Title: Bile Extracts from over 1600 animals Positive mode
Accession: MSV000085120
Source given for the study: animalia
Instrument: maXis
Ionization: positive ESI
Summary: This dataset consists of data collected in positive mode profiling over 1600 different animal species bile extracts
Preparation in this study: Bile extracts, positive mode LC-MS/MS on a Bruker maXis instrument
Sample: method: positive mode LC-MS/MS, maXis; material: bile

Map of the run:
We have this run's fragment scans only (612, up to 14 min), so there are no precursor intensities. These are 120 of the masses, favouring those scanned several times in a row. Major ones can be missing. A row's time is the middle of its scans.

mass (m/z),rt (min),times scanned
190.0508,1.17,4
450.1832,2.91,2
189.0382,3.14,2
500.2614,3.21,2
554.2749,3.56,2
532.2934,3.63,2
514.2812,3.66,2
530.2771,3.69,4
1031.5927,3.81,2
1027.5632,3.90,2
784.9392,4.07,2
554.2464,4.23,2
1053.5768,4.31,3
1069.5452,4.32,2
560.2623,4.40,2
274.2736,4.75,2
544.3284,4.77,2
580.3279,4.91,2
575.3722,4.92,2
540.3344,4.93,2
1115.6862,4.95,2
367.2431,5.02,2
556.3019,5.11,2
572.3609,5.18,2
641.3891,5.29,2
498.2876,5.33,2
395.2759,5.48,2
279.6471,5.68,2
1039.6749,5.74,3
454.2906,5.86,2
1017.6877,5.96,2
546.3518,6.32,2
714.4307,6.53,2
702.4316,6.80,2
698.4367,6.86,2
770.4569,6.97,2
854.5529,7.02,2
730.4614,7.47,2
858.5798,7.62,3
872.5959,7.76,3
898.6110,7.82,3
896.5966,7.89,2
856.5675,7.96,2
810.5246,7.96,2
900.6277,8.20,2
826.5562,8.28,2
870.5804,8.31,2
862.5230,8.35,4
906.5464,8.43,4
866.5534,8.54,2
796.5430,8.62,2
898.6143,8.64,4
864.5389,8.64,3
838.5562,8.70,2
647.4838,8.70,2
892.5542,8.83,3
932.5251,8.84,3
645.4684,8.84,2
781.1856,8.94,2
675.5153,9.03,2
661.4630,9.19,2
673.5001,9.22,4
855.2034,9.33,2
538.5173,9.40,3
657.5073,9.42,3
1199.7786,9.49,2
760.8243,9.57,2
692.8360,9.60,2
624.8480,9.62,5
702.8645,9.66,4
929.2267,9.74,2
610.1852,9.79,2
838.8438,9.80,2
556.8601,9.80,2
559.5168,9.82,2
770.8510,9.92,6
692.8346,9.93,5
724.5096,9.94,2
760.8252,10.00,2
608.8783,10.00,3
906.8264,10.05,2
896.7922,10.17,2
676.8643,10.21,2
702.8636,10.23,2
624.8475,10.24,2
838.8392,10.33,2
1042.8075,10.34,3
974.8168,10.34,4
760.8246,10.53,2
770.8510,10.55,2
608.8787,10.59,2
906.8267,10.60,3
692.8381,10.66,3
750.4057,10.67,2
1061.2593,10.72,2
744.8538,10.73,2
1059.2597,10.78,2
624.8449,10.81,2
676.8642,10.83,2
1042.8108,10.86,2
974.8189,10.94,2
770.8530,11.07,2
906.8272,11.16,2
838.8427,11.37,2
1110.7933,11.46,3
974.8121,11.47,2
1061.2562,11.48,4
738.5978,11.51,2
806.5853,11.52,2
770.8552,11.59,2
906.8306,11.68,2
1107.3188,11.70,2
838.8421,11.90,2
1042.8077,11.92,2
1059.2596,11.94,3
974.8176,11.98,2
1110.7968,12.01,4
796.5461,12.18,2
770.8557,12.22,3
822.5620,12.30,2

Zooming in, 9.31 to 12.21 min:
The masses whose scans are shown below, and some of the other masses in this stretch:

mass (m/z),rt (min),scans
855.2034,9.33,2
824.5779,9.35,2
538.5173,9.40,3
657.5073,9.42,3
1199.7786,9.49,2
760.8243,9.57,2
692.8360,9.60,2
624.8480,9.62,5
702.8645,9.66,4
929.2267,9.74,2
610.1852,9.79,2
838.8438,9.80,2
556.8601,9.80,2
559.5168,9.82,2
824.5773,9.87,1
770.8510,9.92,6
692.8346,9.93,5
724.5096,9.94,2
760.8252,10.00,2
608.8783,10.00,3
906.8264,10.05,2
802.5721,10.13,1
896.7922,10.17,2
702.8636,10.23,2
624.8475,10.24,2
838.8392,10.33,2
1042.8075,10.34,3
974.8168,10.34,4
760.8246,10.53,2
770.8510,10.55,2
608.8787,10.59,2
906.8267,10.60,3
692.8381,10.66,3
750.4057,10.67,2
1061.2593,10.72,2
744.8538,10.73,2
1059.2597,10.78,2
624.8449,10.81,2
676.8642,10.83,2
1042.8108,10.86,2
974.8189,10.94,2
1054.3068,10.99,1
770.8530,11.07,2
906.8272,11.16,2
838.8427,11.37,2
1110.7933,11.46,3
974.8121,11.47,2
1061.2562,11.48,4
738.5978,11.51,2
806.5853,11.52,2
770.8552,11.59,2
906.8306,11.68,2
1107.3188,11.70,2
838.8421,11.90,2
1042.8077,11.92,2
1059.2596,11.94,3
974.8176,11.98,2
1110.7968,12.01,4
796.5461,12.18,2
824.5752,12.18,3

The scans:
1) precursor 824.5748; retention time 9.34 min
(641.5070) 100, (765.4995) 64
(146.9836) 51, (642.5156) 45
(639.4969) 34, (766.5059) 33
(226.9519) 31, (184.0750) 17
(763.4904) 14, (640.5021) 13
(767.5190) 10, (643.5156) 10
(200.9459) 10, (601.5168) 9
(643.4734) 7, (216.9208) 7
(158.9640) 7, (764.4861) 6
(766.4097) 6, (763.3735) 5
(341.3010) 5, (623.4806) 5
Lipid PC 38:5;O (C46H82NO9P, [M+H]+); chains and positions are not fixed.
Annotated peaks:
146.9836 = C4H4O4P+
601.5168 = C39H69O4+
623.4806 = C37H68O5P+
765.4995 = C43H74O9P+ (C3H9N lost)
766.5059 = C42H73NO9P+ (C4H10 lost)
767.5190 = C43H76O9P+ (C3H7N lost)

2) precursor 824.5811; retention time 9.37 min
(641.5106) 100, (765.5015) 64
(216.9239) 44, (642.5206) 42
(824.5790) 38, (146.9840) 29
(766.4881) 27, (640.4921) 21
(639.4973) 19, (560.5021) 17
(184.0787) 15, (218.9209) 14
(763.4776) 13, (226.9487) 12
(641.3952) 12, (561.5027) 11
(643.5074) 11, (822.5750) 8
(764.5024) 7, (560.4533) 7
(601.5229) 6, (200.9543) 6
Likely the lipid PC 38:5;O (C46H82NO9P, [M+H]+).
Annotated peaks:
146.9840 = C4H4O4P+
560.5021 = C36H66NO3+
601.5229 = C39H69O4+
765.5015 = C43H74O9P+ (C3H9N lost)
824.5790 = C46H83NO9P+ (precursor)

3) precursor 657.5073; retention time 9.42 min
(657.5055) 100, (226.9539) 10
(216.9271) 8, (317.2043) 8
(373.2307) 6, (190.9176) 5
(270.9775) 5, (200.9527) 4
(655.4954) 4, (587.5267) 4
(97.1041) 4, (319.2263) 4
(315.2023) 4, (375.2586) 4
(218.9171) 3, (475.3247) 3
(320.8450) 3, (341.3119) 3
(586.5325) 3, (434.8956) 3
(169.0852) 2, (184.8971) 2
Composition C39H70NaO6+; not identified further. This scan alone may not settle the call.

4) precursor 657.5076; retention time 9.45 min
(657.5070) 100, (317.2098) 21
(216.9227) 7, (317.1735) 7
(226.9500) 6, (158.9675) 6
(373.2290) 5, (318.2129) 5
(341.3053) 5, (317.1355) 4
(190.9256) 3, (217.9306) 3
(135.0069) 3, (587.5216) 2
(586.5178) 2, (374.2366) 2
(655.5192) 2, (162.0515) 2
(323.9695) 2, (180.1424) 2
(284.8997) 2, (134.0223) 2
Ion formula probably C39H70NaO6+.
Annotated peaks:
341.3053 = C21H41O3+
657.5070 = C39H70NaO6+ (precursor)

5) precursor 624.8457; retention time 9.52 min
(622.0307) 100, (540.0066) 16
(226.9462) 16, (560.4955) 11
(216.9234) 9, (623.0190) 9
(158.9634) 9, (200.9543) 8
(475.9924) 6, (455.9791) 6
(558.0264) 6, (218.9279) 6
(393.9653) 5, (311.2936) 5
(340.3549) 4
Reads as inorganic or metal-containing ion. This scan alone may not settle the call.

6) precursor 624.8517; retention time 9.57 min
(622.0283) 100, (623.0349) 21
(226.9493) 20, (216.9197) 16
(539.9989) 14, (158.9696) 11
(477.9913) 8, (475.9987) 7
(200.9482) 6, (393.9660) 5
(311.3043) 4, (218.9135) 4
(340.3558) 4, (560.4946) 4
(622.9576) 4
Reads as inorganic or metal-containing ion. This scan alone may not settle the call.

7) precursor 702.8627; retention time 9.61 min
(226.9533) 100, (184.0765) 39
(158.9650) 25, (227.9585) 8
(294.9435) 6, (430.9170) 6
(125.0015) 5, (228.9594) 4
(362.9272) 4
Reads as salt cluster ion. This scan alone may not settle the call.

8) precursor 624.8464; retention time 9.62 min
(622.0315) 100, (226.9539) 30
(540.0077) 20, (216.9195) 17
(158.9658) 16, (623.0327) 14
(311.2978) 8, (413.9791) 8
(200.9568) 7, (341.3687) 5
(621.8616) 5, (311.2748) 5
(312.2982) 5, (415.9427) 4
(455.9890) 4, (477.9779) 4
Reads as inorganic or metal-containing ion. This scan alone may not settle the call.

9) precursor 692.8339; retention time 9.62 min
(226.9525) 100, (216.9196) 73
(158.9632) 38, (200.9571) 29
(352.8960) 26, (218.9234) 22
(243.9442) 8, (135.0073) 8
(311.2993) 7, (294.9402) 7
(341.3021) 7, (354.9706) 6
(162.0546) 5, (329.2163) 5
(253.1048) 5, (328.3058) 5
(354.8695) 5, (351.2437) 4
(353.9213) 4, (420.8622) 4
Reads as inorganic or metal-containing ion.

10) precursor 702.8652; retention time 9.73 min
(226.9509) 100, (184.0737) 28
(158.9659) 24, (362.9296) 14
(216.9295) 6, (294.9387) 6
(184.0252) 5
Reads as salt cluster ion.

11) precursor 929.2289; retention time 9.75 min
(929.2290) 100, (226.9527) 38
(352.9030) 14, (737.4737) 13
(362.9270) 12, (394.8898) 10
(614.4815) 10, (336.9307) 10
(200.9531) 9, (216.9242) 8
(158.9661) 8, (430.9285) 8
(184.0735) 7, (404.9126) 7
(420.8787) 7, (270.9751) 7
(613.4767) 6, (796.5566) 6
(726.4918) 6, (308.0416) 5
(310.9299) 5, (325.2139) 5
Reads as siloxane background ion. This scan alone may not settle the call.

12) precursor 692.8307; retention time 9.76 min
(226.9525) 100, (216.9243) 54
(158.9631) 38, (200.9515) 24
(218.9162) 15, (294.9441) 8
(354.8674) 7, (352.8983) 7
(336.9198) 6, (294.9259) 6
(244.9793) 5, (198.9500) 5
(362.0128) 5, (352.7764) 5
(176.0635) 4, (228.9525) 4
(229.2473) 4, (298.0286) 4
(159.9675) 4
Reads as inorganic or metal-containing ion.

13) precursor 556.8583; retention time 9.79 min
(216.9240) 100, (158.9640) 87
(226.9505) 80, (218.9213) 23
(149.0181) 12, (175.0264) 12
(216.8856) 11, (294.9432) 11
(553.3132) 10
Reads as inorganic or metal-containing ion.

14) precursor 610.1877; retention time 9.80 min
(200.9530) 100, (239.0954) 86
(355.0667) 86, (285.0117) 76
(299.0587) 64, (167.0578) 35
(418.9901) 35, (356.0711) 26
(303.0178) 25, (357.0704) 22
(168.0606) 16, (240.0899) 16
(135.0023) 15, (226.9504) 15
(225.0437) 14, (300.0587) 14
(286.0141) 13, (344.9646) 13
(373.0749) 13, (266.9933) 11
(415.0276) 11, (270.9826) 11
Reads as siloxane background ion.

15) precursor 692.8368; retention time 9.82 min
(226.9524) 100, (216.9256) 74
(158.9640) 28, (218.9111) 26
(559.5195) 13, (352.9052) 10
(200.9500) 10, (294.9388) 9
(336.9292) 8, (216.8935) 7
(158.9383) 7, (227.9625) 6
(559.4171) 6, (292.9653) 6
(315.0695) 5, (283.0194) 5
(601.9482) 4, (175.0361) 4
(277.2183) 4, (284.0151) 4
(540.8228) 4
Reads as inorganic or metal-containing ion.

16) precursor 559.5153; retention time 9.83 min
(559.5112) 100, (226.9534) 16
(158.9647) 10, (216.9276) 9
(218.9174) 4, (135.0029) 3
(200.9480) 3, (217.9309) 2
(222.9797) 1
Reads as inorganic or metal-containing ion.

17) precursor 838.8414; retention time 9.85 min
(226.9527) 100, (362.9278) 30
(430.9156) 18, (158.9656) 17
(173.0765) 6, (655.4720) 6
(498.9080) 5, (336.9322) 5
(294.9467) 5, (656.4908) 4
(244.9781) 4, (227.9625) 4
Reads as salt cluster ion.

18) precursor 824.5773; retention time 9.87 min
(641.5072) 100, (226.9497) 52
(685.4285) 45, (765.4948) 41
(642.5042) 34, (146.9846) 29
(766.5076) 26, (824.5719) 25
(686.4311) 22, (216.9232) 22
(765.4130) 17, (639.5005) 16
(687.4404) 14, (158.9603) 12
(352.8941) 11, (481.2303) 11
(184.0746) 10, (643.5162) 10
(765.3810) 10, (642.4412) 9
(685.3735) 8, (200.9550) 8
Ion formula probably C44H84NNaO9P+.
Annotated peaks:
146.9846 = C4H4O4P+
200.9550 = C4H3NaO6P+
481.2303 = C23H39NaO7P+
642.4412 = C33H66NNaO7P+
824.5719 = C44H84NNaO9P+ (precursor)

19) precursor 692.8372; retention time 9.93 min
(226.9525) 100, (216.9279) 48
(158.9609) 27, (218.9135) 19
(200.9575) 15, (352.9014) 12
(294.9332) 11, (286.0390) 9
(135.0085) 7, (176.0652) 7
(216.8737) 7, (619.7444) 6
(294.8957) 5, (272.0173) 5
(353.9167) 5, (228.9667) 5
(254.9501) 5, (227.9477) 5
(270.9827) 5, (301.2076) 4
Reads as inorganic or metal-containing ion.

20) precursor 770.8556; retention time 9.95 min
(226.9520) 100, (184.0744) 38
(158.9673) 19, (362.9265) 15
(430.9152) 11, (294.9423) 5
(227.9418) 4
Reads as salt cluster ion. This scan alone may not settle the call.

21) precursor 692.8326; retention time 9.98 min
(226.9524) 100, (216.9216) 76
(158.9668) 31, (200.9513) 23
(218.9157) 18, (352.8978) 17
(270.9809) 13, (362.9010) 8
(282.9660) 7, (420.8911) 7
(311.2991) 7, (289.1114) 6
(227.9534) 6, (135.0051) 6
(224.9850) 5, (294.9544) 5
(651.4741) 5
Reads as inorganic or metal-containing ion.

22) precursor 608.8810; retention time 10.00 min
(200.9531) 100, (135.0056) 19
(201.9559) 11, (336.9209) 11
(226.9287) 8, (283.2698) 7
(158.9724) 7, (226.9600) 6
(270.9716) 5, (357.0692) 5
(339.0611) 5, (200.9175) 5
Reads as inorganic or metal-containing ion.

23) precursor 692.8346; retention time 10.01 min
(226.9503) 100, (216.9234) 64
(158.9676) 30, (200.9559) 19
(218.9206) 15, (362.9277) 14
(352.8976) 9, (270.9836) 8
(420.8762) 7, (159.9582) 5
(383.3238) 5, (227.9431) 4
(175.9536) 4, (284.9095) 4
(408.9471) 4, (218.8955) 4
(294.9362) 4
Reads as inorganic or metal-containing ion.

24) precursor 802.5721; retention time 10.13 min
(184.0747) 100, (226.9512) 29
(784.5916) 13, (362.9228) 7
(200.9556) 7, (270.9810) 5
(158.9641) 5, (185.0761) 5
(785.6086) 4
The ion is best explained as C47H81NO7P+.

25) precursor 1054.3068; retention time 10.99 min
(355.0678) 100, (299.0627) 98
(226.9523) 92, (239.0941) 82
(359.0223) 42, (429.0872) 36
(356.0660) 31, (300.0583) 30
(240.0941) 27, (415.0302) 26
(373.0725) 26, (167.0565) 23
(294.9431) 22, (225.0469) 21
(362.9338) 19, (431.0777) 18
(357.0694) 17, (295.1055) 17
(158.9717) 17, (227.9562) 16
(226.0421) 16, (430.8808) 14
Reads as siloxane background ion.

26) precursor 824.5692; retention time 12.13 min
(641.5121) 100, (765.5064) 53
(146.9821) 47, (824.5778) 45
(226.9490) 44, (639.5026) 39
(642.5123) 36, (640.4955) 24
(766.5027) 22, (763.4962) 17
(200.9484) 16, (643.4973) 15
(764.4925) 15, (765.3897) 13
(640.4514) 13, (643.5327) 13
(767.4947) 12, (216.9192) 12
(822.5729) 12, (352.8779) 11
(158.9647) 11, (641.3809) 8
Likely the lipid PC 38:5;O (C46H82NO9P, [M+H]+).
Annotated peaks:
639.5026 = C41H67O5+
640.4514 = C32H67NO9P+
641.3809 = C34H58O9P+
765.5064 = C43H74O9P+ (C3H9N lost)
766.5027 = C42H73NO9P+ (C4H10 lost)

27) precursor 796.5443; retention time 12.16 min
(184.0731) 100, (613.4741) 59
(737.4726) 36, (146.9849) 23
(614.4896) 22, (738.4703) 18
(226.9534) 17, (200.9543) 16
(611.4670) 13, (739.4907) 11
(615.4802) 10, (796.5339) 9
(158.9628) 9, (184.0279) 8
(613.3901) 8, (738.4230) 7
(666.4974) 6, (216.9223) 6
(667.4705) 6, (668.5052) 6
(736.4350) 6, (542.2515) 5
Ion formula probably C42H80NNaO9P+.
Annotated peaks:
146.9849 = C4H4O4P+
200.9543 = C4H3NaO6P+
542.2515 = C24H42NNaO9P+
613.3901 = C33H58O8P+
737.4726 = C39H71NaO9P+ (C3H9N lost)
738.4703 = C38H70NNaO9P+ (C4H10 lost)
739.4907 = C39H73NaO9P+ (C3H7N lost)

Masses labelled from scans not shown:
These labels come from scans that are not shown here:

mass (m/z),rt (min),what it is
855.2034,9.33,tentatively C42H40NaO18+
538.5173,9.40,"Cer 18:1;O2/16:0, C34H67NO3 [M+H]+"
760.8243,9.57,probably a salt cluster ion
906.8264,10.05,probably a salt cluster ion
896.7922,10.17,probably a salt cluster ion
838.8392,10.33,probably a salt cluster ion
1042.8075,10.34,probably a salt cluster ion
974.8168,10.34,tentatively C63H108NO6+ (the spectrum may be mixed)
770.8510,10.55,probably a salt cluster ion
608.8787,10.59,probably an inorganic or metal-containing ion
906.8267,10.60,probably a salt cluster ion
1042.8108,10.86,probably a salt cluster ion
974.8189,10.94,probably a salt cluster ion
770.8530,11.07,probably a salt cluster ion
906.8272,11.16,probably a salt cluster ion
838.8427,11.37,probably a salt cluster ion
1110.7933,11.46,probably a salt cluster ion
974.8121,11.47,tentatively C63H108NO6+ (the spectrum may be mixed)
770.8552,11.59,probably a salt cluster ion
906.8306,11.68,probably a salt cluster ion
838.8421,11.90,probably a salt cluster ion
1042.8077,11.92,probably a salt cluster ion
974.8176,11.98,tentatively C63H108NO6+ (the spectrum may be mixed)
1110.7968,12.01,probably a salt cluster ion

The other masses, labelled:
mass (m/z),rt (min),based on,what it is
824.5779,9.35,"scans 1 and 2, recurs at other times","PC 38:5;O, C46H82NO9P [M+H]+ (perhaps background, or a peak's tail)"
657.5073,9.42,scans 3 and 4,probably C39H70NaO6+
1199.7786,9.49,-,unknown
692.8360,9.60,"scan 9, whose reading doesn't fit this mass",unknown
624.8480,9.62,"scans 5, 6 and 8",probably an inorganic or metal-containing ion
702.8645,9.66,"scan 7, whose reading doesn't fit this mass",unknown
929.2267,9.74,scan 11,probably a siloxane background ion
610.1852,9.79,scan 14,probably a siloxane background ion
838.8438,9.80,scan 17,probably a salt cluster ion
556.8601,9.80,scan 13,probably an inorganic or metal-containing ion
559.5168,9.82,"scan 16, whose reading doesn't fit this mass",unknown
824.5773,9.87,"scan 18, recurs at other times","tentatively C44H84NNaO9P+ (perhaps background, or a peak's tail)"
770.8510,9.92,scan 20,probably a salt cluster ion
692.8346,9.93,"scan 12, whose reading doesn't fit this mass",unknown
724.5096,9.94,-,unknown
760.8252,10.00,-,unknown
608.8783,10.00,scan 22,probably an inorganic or metal-containing ion
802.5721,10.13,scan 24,C47H81NO7P+
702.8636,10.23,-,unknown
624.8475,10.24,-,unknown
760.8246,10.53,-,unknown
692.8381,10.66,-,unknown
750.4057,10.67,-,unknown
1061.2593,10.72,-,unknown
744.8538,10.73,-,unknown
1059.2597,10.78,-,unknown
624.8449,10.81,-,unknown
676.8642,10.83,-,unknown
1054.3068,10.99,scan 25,probably a siloxane background ion
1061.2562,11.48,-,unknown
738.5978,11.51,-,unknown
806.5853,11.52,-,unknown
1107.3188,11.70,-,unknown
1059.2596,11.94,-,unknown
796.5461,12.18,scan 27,tentatively C42H80NNaO9P+
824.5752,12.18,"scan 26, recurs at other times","likely PC 38:5;O, C46H82NO9P [M+H]+ (perhaps background, or a peak's tail)"